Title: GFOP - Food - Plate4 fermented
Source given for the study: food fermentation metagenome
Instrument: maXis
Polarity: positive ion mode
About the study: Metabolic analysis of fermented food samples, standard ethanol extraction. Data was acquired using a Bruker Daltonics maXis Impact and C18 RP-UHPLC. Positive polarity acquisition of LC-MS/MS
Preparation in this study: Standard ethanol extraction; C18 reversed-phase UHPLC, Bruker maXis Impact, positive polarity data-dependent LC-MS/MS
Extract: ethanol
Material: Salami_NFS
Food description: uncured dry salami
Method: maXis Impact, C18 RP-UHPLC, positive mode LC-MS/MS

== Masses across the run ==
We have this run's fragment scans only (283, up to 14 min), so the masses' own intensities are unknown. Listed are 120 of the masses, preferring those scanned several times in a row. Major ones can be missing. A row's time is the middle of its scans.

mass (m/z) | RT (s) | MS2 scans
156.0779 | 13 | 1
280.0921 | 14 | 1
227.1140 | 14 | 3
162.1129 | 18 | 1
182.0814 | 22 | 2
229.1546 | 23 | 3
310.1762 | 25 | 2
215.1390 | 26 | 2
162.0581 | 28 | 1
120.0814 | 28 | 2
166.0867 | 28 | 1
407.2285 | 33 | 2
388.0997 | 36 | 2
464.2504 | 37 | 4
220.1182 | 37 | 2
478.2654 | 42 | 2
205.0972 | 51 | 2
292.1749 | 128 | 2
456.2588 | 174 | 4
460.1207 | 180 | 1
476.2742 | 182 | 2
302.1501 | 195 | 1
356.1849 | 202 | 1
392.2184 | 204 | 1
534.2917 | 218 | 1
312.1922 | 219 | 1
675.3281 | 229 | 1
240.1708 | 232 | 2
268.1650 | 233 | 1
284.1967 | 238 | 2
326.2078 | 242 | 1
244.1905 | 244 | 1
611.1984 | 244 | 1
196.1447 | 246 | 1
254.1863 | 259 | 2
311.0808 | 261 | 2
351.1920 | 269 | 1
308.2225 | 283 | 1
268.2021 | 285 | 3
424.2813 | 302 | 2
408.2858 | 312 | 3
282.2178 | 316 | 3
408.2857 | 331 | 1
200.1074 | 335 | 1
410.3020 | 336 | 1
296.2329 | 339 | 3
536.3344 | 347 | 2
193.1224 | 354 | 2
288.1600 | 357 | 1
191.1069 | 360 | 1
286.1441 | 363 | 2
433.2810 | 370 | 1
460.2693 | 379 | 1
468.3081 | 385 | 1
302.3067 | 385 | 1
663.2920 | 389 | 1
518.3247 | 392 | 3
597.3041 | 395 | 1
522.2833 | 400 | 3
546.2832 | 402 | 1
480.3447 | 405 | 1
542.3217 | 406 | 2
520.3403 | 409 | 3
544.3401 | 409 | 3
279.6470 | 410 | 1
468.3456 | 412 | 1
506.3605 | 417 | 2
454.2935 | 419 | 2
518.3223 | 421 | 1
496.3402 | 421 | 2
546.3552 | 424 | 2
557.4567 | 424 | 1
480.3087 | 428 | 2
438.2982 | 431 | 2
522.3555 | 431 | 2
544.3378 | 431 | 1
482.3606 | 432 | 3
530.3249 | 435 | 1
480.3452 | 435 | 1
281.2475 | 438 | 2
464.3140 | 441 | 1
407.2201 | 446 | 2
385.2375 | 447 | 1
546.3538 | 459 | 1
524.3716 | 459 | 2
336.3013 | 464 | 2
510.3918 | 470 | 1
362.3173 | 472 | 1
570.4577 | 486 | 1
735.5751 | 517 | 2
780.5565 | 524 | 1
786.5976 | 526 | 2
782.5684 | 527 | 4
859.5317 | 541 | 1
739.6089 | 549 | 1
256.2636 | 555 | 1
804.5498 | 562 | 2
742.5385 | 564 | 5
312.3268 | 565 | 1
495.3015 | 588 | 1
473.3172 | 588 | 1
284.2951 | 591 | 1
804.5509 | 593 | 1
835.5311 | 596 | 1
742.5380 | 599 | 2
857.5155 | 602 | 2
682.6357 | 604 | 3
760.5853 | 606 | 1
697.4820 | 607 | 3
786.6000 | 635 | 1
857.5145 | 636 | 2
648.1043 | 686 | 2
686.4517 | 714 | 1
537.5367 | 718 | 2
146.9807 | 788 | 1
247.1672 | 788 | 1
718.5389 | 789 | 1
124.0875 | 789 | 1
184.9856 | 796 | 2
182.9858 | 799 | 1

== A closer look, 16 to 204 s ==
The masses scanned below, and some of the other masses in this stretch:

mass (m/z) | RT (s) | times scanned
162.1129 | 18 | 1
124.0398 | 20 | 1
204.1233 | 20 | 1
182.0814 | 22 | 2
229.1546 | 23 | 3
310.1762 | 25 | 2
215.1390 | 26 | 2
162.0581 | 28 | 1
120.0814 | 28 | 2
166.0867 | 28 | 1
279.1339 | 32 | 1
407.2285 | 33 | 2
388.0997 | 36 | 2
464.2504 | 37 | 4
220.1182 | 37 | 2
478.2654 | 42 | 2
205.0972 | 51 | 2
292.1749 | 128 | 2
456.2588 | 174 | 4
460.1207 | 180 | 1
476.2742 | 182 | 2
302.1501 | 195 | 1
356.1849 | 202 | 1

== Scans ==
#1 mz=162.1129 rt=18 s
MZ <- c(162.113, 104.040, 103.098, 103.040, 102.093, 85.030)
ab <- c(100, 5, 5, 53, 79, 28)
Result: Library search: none. No confident formula. Losses from the precursor: C3H9N to 103.040, C2H4O2 to 102.093. Small ions: 103.040 C4H7O3+.

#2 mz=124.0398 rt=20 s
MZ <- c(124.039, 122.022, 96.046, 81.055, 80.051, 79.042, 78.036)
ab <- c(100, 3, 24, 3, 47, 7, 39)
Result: Composition C6H6NO2+; not identified further. This scan alone may not settle the call.

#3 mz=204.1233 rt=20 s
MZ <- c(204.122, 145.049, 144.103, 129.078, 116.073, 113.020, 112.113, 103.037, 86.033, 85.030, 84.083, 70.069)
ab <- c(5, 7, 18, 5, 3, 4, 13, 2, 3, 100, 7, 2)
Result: Composition C9H18NO4+; not identified further. This scan alone may not settle the call. Some main peaks are unassigned, so the spectrum may be mixed.

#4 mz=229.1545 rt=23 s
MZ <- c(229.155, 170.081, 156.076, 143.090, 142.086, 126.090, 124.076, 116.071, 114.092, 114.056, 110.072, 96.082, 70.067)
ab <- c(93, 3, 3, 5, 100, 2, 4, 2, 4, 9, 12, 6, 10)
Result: [M]+ of C11H21N2O3; best candidate, uncertain: Tmap, CC(C(=O)N1CCCC1C(=O)[O-])[N+](C)(C)C. Confidence 0.68.
Peaks:
  229.155 C11H21N2O3+ precursor
  142.086 C7H12NO2+ (loss of C4H9NO)
  124.076 C7H10NO+
  114.092 C6H12NO+
  114.056 C5H8NO2+
  96.082 C6H10N+
Possible structures (probability):
  Tmap, CC(C(=O)N1CCCC1C(=O)[O-])[N+](C)(C)C as [M]+ 68%
  C[N+](C)(C)CCC(=O)N1CCCC1C(=O)O as [M]+ (in silico) 3%
  something else 29%

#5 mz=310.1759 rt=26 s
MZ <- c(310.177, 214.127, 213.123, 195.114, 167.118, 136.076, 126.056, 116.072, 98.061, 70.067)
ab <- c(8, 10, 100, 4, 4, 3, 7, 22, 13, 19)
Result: Likely Pro-Pro-Pro, O=C(O)C1CCCN1C(=O)C1CCCN1C(=O)C1CCCN1 or a close isomer (C15H23N3O4, [M+H]+). Confidence 0.77. Likely class: Polypeptides.
Peaks:
  310.177 C15H24N3O4+ precursor
  213.123 C10H17N2O3+ (loss of C5H7NO)
  195.114 C10H15N2O2+
  167.118 C9H15N2O+
  126.056 C6H8NO2+
  116.072 C5H10NO2+
  98.061 C5H8NO+

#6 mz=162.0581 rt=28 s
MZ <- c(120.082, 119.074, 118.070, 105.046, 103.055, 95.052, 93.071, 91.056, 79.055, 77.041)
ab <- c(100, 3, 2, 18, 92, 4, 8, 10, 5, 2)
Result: Ion formula probably C6H12NO2S+. This spectrum alone may not be enough to confirm it. Some main peaks are unassigned, so the spectrum may be mixed.

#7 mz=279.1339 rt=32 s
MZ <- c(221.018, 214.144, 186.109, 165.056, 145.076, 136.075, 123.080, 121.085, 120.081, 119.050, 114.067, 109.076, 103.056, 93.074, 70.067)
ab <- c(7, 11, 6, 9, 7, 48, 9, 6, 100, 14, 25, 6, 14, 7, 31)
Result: Composition C14H19N2O4+; not identified further. This scan alone may not settle the call.

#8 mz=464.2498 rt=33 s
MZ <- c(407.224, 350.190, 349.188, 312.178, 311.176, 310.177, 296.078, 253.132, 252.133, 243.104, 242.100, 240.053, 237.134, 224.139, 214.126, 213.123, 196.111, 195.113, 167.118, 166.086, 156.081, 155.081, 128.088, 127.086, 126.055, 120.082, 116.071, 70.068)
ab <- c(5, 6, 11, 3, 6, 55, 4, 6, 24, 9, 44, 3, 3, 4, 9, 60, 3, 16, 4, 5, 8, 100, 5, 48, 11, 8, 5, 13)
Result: Likely NCC(=O)N1CCCC1C(=O)N1CCCC1C(=O)N1CCCC1C(=O)N1CCCC1C(=O)O or a close isomer (C22H33N5O6, [M+H]+). Confidence 0.72. Likely class: Polypeptides.
Peaks:
  349.188 C17H25N4O4+
  311.176 C19H23N2O2+
  310.177 C15H24N3O4+
  213.123 C8H15N5O2+•
  195.113 C10H15N2O2+
  166.086 C9H12NO2+
  156.081 C11H10N+
  155.081 C7H11N2O2+
  127.086 C6H11N2O+
  126.055 C6H8NO2+
  120.082 C8H10N+
  116.071 C5H10NO2+

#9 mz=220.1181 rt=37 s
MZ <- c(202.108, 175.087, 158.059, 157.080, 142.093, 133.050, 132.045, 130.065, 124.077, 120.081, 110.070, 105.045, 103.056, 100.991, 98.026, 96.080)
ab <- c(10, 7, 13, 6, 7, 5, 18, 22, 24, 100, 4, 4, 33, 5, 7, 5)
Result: [M+H]+ of C9H17NO5, probably pantothenic acid, CC(C)(CO)C(O)C(=O)NCCC(=O)O. Confidence 0.85.
Peaks:
  202.108 C9H16NO4+ (loss of H2O)
  132.045 C8H6NO+
  130.065 C9H8N+
  124.077 C7H10NO+
  120.081 C8H10N+
Possible structures for C9H17NO5 [M+H]+ (probability):
  pantothenic acid, CC(C)(CO)C(O)C(=O)NCCC(=O)O 85%
  something else 15%

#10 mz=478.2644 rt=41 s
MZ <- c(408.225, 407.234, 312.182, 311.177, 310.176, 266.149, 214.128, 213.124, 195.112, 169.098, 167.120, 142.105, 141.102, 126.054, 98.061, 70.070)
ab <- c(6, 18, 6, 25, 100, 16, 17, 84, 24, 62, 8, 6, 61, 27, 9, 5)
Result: Likely CC(N)C(=O)N1CCCC1C(=O)N1CCCC1C(=O)N1CCCC1C(=O)N1CCCC1C(=O)O or a close isomer (C23H35N5O6, [M+H]+). Confidence 0.74.
Peaks:
  408.225 C19H30N5O5+ (loss of C4H6O)
  407.234 C23H29N5O2+•
  310.176 C15H24N3O4+
  213.124 C10H17N2O3+
  195.112 C8H13N5O+•
  169.098 C8H13N2O2+
  141.102 C7H13N2O+
  126.054 C4H6N4O+•
  98.061 C5H8NO+

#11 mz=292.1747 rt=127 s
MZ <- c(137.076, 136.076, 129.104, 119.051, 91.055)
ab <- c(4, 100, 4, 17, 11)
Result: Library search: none. Formula candidates: C13H26NO6+ 0.08. Small ions: 136.076 C8H10NO+, 91.055 C7H7+.

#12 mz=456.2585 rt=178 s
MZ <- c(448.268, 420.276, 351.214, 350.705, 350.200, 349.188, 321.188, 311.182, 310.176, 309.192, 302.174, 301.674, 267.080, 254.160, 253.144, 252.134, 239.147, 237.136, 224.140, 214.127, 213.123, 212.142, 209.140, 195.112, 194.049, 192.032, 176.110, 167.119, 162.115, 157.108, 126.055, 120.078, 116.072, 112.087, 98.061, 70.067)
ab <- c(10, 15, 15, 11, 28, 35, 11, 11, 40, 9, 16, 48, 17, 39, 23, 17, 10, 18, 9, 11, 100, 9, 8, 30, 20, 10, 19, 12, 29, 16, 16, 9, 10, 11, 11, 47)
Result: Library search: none. No confident formula. Small ions: 157.108 C6H13N4O+, 126.055 C6H8NO2+, 112.087 C5H10N3+, 98.061 C5H8NO+.

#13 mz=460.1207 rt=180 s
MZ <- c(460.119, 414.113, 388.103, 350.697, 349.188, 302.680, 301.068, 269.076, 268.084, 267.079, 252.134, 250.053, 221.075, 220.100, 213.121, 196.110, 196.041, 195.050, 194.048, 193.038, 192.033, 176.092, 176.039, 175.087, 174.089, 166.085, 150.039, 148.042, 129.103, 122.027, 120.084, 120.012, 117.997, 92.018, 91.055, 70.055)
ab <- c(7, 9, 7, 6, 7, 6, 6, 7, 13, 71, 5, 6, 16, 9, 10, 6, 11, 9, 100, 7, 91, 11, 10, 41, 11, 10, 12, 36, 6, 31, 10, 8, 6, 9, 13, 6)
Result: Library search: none. No confident formula. Small ions: 129.103 C6H13N2O+, 91.055 C7H7+.

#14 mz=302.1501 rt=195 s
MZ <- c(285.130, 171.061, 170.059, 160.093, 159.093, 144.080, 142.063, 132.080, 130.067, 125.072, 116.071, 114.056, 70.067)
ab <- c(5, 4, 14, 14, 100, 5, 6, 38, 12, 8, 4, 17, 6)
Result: [M+H]+ of C16H19N3O3; a weak lead is trp-pro, NC(Cc1c[nH]c2ccccc12)C(=O)N1CCCC1C(=O)O or something close to it. This spectrum alone may not be enough to confirm it. Confidence 0.53.
Peaks:
  159.093 C10H11N2+
  144.080 C10H10N+
  132.080 C9H10N+
  116.071 C5H10NO2+
  114.056 C5H8NO2+

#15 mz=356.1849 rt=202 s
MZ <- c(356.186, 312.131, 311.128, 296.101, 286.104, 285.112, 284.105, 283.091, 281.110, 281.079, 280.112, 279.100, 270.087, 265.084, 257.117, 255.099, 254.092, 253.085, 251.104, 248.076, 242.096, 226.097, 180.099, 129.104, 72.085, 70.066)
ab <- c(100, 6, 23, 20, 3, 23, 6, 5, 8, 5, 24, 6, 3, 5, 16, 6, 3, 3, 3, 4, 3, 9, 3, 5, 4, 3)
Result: Ion formula probably C14H31NO7P+. This scan alone may not settle the call.

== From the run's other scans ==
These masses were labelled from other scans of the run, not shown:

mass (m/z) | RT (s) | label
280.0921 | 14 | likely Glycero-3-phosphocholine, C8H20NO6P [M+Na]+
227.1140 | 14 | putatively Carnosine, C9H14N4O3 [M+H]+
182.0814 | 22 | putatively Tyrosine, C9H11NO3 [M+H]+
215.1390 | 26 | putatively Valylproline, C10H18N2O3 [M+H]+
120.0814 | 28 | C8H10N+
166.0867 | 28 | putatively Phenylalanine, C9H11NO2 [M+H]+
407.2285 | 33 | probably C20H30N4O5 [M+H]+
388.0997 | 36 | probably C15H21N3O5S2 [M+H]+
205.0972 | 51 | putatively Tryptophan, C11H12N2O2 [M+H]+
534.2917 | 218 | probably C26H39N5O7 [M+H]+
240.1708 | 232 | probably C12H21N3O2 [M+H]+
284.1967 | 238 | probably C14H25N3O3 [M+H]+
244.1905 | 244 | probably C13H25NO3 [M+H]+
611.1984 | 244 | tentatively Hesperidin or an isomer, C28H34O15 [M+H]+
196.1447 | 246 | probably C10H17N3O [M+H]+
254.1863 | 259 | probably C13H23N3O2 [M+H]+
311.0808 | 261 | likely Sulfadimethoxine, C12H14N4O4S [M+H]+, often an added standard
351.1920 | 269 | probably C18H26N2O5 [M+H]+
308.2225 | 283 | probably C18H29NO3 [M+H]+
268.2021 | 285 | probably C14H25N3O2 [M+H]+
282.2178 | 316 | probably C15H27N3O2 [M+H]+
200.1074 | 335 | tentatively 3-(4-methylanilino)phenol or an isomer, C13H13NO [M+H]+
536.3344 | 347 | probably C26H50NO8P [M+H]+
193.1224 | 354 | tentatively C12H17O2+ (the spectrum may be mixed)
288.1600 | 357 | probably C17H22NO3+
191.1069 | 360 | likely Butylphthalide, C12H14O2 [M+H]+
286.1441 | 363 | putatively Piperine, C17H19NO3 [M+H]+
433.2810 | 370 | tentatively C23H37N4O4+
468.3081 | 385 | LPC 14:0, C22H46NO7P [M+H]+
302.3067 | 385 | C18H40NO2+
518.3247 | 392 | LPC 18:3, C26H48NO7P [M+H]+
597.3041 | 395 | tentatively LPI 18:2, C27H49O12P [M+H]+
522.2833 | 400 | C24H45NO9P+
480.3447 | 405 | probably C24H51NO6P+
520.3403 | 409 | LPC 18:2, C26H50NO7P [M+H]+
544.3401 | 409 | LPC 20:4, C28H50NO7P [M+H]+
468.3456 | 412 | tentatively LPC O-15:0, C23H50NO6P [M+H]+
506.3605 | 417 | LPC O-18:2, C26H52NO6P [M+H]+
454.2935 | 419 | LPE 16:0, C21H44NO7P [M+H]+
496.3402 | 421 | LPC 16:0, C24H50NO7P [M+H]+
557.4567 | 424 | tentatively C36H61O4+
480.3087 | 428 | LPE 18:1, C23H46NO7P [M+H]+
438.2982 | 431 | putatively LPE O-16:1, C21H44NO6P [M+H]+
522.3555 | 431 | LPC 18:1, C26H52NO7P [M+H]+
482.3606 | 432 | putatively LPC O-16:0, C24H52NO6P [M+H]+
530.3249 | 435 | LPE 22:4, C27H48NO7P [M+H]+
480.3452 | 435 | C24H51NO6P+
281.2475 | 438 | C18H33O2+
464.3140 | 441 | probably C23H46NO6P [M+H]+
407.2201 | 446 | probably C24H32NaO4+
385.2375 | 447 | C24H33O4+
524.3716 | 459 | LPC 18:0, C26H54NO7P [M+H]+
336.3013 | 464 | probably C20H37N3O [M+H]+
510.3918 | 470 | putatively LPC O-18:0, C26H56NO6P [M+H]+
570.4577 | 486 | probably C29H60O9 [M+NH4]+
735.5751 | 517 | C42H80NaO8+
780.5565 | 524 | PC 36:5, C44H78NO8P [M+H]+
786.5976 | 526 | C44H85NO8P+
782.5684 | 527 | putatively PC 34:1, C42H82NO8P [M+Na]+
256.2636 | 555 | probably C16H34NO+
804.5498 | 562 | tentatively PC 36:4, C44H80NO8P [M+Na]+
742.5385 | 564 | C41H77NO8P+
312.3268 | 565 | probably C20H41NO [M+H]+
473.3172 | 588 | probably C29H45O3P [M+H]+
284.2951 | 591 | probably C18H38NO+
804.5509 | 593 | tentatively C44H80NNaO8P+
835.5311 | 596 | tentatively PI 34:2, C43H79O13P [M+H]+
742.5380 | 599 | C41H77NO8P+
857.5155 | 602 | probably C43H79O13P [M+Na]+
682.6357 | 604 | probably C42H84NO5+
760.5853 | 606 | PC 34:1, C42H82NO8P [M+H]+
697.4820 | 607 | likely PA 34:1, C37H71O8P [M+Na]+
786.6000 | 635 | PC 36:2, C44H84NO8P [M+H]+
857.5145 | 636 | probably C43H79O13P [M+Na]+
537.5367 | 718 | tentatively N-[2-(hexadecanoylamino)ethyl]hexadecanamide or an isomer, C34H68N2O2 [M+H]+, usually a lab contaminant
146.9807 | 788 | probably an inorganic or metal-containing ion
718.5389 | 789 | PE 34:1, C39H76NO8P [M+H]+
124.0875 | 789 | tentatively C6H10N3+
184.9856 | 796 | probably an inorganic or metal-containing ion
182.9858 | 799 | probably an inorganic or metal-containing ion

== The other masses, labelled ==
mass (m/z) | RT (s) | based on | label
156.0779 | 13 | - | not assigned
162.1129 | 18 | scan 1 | not assigned
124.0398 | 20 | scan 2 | probably C6H6NO2+
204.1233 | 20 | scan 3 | probably C9H18NO4+ (the spectrum may be mixed)
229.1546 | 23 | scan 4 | tentatively Tmap, C11H21N2O3 [M]+
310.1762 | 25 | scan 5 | likely Pro-Pro-Pro or an isomer, C15H23N3O4 [M+H]+
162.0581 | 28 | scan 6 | tentatively C6H12NO2S+ (the spectrum may be mixed)
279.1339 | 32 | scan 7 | probably C14H19N2O4+
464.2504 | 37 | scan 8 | likely NCC(=O)N1CCCC1C(=O)N1CCCC1C(=O)N1CCCC1C(=O)N1CCCC1C(=O)O or an isomer, C22H33N5O6 [M+H]+
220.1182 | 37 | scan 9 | likely pantothenic acid, C9H17NO5 [M+H]+
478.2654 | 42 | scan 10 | likely CC(N)C(=O)N1CCCC1C(=O)N1CCCC1C(=O)N1CCCC1C(=O)N1CCCC1C(=O)O or an isomer, C23H35N5O6 [M+H]+
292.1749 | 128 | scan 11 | not assigned
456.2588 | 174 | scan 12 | not assigned
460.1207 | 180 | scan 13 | not assigned
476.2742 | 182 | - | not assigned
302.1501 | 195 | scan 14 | tentatively trp-pro or an isomer, C16H19N3O3 [M+H]+
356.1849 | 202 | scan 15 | tentatively C14H31NO7P+
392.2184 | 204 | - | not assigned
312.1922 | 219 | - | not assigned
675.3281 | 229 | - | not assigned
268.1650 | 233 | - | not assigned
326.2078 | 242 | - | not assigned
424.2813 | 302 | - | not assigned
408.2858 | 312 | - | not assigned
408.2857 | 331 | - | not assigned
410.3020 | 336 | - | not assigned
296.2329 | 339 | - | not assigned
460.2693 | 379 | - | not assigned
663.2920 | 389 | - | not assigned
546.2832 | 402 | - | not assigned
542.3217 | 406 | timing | probably [M+Na]+ of the molecule that gives 520.3403 (LPC 18:2)
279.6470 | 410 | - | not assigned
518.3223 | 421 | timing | probably [M+Na]+ of the molecule that gives 496.3402 (LPC 16:0)
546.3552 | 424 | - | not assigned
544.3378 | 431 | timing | probably [M+Na]+ of the molecule that gives 522.3555 (LPC 18:1)
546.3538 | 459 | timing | probably [M+Na]+ of the molecule that gives 524.3716 (LPC 18:0)
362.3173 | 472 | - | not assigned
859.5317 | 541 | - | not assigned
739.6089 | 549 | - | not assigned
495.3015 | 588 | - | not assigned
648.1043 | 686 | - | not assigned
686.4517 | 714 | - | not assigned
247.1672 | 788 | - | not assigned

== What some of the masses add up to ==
- At 409 s, 2 masses probably come from one molecule, LPC 18:2 (C26H50NO7P): 520.3403 [M+H]+ and 542.3217 [M+Na]+.
- At 421 s, 2 masses probably come from one molecule, LPC 16:0 (C24H50NO7P): 496.3402 [M+H]+ and 518.3223 [M+Na]+.
- At 431 s, 2 masses probably come from one molecule, LPC 18:1 (C26H52NO7P): 522.3555 [M+H]+ and 544.3378 [M+Na]+.
- At 459 s, 2 masses probably come from one molecule, LPC 18:0 (C26H54NO7P): 524.3716 [M+H]+ and 546.3538 [M+Na]+.